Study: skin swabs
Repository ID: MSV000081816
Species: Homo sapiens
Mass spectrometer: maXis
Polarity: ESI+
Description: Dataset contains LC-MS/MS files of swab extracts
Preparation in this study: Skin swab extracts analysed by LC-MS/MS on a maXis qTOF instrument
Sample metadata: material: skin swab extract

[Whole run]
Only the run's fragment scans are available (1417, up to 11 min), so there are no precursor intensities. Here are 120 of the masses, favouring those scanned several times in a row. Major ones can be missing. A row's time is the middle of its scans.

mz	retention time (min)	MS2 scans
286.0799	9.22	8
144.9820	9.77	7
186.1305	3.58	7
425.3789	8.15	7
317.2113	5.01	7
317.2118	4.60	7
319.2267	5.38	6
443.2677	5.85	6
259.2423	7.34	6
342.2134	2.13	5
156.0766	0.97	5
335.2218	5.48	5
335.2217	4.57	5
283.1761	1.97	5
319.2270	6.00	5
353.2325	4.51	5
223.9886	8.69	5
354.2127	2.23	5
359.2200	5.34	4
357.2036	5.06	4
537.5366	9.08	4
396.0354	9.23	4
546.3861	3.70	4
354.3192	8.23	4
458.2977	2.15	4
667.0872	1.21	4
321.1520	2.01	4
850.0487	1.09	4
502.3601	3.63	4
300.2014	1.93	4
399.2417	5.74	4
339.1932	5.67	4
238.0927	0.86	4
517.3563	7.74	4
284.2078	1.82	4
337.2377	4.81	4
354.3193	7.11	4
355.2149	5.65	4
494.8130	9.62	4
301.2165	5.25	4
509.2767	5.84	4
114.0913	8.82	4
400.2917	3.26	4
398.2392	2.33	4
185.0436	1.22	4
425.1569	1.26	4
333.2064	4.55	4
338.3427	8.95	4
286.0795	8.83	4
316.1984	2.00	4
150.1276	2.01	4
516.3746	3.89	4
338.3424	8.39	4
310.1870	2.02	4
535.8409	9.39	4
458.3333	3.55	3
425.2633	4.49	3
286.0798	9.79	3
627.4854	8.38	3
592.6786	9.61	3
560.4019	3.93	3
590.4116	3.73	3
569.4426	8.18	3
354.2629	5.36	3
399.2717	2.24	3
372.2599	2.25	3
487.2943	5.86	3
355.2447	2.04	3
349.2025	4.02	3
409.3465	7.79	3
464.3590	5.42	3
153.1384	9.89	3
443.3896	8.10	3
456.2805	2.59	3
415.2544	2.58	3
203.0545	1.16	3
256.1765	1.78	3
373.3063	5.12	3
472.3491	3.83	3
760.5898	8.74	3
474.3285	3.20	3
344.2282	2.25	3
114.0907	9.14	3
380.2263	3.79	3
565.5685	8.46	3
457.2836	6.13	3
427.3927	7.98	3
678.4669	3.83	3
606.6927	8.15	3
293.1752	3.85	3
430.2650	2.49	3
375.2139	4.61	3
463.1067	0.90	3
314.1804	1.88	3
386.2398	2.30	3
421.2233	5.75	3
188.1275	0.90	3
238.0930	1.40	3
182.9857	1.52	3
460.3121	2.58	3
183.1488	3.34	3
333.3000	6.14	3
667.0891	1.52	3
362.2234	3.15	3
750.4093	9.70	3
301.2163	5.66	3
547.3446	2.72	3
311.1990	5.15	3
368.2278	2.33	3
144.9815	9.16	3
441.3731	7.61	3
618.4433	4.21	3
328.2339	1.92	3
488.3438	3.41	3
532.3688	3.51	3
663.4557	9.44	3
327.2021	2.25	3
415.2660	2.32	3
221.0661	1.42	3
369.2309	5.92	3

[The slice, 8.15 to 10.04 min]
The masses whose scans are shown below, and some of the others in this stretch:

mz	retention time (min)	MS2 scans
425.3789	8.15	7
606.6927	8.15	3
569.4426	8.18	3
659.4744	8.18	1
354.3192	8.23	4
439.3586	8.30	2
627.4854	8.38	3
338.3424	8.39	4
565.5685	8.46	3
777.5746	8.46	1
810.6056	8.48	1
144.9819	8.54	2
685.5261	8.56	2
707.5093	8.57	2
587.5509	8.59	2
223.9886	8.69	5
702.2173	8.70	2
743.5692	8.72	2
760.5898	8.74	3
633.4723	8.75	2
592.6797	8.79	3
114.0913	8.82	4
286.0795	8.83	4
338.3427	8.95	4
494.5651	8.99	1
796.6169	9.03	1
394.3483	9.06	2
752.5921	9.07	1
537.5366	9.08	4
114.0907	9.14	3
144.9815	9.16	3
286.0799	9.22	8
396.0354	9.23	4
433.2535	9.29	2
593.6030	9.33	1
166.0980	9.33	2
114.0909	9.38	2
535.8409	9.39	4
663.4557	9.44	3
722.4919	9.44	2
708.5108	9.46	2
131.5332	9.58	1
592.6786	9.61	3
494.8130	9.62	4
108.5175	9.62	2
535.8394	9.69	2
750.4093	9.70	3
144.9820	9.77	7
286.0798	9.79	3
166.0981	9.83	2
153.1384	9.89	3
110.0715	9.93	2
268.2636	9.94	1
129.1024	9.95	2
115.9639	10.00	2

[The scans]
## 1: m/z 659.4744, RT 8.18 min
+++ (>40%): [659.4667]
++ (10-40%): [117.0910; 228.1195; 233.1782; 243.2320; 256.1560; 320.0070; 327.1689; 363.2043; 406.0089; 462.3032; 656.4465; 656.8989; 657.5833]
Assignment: Best ion formula, uncertain: C34H68NaO10+. This ion alone may not settle the call.

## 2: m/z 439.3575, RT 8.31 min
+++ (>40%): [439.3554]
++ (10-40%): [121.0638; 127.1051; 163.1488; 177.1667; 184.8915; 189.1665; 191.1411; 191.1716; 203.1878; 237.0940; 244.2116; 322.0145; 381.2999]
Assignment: Best ion formula, uncertain: C30H47O2+.

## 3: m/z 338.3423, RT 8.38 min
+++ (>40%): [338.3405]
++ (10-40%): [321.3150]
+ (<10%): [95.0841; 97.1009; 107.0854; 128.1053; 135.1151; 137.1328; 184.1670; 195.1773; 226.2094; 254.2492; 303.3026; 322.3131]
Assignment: [M+H]+ of FA 22:1 amide, C22H43NO. Confidence 0.93.
Assigned peaks: 338.3405 C22H44NO+ precursor; 322.3131 C21H40NO+; 321.3150 C22H41O+; 303.3026 C22H39+; 254.2492 C16H32NO+; 137.1328 C10H17+; 135.1151 C10H15+; 128.1053 C7H14NO+; 107.0854 C8H11+; 97.1009 C7H13+; 95.0841 C7H11+

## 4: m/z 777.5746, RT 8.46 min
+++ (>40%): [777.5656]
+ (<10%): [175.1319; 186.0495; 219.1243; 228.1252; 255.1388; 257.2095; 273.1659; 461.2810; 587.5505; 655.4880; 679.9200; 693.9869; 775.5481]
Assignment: Best ion formula, uncertain: C40H82NaO12+. This ion alone may not settle the call.

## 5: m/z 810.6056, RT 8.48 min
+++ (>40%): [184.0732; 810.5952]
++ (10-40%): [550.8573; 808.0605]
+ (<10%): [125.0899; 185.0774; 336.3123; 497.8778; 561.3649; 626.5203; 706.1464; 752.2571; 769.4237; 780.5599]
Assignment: A weak lead: PC 38:4, C46H84NO8P, [M+H]+. This scan alone may not settle the call. Confidence 0.67.
Assigned peaks: 810.5952 C46H85NO8P+ precursor; 780.5599 C44H79NO8P+

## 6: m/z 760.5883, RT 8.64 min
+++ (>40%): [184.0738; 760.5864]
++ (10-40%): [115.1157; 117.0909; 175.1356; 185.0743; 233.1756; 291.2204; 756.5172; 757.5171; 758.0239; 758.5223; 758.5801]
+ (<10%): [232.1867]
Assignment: phosphatidylcholine; PC 34:1; C42H82NO8P; [M+H]+.
Assigned peaks: 233.1756 C12H25O4+; 117.0909 C6H13O2+

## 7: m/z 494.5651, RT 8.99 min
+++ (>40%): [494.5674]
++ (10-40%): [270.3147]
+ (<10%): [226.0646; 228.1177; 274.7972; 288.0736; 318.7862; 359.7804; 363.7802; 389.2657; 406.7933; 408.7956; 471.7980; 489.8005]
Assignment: Best ion formula, uncertain: C34H72N+.

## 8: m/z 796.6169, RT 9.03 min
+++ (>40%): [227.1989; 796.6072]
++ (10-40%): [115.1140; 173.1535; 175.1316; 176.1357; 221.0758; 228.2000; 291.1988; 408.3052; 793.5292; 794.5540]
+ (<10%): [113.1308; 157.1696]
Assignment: Low-mass fragments fit 157.1696 C9H21N2+, 113.1308 C8H17+. No confident formula. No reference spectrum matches.

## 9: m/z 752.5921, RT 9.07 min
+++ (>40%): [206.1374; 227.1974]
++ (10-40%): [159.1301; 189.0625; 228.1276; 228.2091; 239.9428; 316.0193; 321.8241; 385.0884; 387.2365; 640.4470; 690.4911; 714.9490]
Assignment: Best ion formula, uncertain: C40H82NO11+. This scan alone may not settle the call. Much of the strong signal is not assigned to this ion.

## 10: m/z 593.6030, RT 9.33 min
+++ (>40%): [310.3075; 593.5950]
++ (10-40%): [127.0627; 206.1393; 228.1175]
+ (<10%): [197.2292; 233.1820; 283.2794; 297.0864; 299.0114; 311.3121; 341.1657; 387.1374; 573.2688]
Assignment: Best ion formula, uncertain: C38H77N2O2+. This scan alone may not settle the call. Confidence 0.73.
Assigned peaks: 593.5950 C38H77N2O2+ precursor; 310.3075 C20H40NO+
Chance of each structure for C38H76N2O2 [M+H]+: CCCCCCCCCCCCCCCCCC(=O)NCCNC(=O)CCCCCCCCCCCCCCCCC: 0.27; CC(C)CCCCCCCCCCCCCCC(=O)NCCNC(=O)CCCCCCCCCCCCCCC(C)C: 0.04; not listed: 0.69

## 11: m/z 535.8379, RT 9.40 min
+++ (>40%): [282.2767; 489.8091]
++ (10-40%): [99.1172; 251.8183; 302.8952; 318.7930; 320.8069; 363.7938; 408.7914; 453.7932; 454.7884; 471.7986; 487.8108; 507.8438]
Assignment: Neutral losses: CO to 507.8438. Low-mass fragments fit 99.1172 C7H15+. No confident formula. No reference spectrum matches.

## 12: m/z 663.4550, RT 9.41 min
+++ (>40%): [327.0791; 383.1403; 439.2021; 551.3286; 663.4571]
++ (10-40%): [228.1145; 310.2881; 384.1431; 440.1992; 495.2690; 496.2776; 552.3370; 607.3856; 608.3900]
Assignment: C42H63O4P, [M+H]+: Tris(2,4-di-tert-butylphenyl)phosphate or an isomer (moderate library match). CC(C)(C)c1ccc(OP(=O)(Oc2ccc(C(C)(C)C)cc2C(C)(C)C)Oc2ccc(C(C)(C)C)cc2C(C)(C)C)c(C(C)(C)C)c1.
Assigned peaks: 663.4571 C42H64O4P+ precursor; 551.3286 C34H48O4P+; 495.2690 C30H40O4P+; 439.2021 C26H32O4P+; 383.1403 C22H24O4P+

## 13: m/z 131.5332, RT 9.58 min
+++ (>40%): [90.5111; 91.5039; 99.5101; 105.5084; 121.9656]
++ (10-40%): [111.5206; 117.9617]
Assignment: Likely inorganic or metal-containing ion. This scan alone may not settle the call. Confidence 0.73.

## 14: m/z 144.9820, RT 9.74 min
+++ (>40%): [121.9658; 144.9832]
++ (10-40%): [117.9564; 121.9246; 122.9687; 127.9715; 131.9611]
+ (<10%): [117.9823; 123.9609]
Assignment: Likely inorganic or metal-containing ion. Confidence 0.80.

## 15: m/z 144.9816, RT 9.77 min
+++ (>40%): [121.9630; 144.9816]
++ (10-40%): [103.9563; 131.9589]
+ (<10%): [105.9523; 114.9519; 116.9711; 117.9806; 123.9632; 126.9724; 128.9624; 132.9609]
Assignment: Likely inorganic or metal-containing ion. Confidence 0.80.

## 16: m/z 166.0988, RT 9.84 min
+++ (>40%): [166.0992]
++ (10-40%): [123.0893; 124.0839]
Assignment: Best ion formula, uncertain: C8H12N3O+. This scan alone may not settle the call.

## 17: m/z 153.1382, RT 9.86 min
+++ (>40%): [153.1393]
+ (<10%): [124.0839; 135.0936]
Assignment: Best ion formula, uncertain: C9H17N2+.

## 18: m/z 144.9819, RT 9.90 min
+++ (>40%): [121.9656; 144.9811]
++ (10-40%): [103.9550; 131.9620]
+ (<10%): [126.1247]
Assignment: Likely inorganic or metal-containing ion. Confidence 0.80.

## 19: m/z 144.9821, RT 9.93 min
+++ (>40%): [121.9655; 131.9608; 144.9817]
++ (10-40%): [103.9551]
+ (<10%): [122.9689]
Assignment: Likely inorganic or metal-containing ion. Confidence 0.80.

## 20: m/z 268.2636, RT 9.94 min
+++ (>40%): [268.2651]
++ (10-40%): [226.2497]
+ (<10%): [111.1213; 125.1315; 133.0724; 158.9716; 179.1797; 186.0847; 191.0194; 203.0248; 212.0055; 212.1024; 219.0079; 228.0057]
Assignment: Best ion formula, uncertain: C17H34NO+. This scan alone may not settle the call.

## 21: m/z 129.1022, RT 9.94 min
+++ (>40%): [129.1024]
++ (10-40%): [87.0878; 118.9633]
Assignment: Best ion formula, uncertain: C6H13N2O+. This scan alone may not settle the call.

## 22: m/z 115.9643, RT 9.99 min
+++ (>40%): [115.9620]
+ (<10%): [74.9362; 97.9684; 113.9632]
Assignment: Likely inorganic or metal-containing ion. This scan alone may not settle the call. Confidence 0.77.

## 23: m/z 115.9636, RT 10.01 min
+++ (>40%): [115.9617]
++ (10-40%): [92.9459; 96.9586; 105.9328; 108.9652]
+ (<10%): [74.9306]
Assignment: Likely inorganic or metal-containing ion. This scan alone may not settle the call. Confidence 0.73.

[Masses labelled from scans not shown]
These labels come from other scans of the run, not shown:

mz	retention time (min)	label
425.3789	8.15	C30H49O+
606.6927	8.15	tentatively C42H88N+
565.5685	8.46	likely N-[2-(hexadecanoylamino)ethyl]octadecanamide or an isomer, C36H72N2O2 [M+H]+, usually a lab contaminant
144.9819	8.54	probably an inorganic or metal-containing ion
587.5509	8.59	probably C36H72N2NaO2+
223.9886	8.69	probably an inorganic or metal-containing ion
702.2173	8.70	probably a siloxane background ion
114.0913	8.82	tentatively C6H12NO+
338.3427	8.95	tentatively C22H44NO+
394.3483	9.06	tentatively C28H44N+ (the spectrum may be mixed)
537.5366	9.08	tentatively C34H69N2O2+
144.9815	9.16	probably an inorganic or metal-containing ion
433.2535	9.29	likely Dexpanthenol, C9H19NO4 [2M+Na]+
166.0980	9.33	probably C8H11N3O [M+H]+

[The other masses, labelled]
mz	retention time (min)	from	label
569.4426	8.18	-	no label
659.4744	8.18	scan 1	tentatively C34H68NaO10+
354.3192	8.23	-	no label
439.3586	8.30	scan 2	tentatively C30H47O2+
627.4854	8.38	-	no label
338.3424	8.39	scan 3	FA 22:1 amide, C22H43NO [M+H]+, usually a lab contaminant
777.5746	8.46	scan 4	tentatively C40H82NaO12+
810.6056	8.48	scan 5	tentatively PC 38:4, C46H84NO8P [M+H]+
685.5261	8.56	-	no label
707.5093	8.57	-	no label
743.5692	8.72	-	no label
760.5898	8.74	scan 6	PC 34:1, C42H82NO8P [M+H]+
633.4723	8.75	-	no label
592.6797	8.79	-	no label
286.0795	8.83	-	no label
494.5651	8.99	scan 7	tentatively C34H72N+
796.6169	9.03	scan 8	no label
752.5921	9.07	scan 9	tentatively C40H82NO11+ (the spectrum may be mixed)
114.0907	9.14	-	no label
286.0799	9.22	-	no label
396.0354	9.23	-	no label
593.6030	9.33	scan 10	tentatively C38H77N2O2+
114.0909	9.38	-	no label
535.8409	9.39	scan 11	no label
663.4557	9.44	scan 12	tentatively Tris(2,4-di-tert-butylphenyl)phosphate or an isomer, C42H63O4P [M+H]+, usually a lab contaminant
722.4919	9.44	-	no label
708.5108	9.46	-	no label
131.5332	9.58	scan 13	probably an inorganic or metal-containing ion
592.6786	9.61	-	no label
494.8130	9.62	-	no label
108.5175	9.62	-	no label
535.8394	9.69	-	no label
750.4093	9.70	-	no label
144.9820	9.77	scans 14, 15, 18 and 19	probably an inorganic or metal-containing ion
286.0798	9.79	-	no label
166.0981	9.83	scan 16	tentatively C8H12N3O+
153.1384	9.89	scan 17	tentatively C9H17N2+
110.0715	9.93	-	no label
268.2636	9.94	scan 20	tentatively C17H34NO+
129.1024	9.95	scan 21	tentatively C6H13N2O+
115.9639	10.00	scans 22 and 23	probably an inorganic or metal-containing ion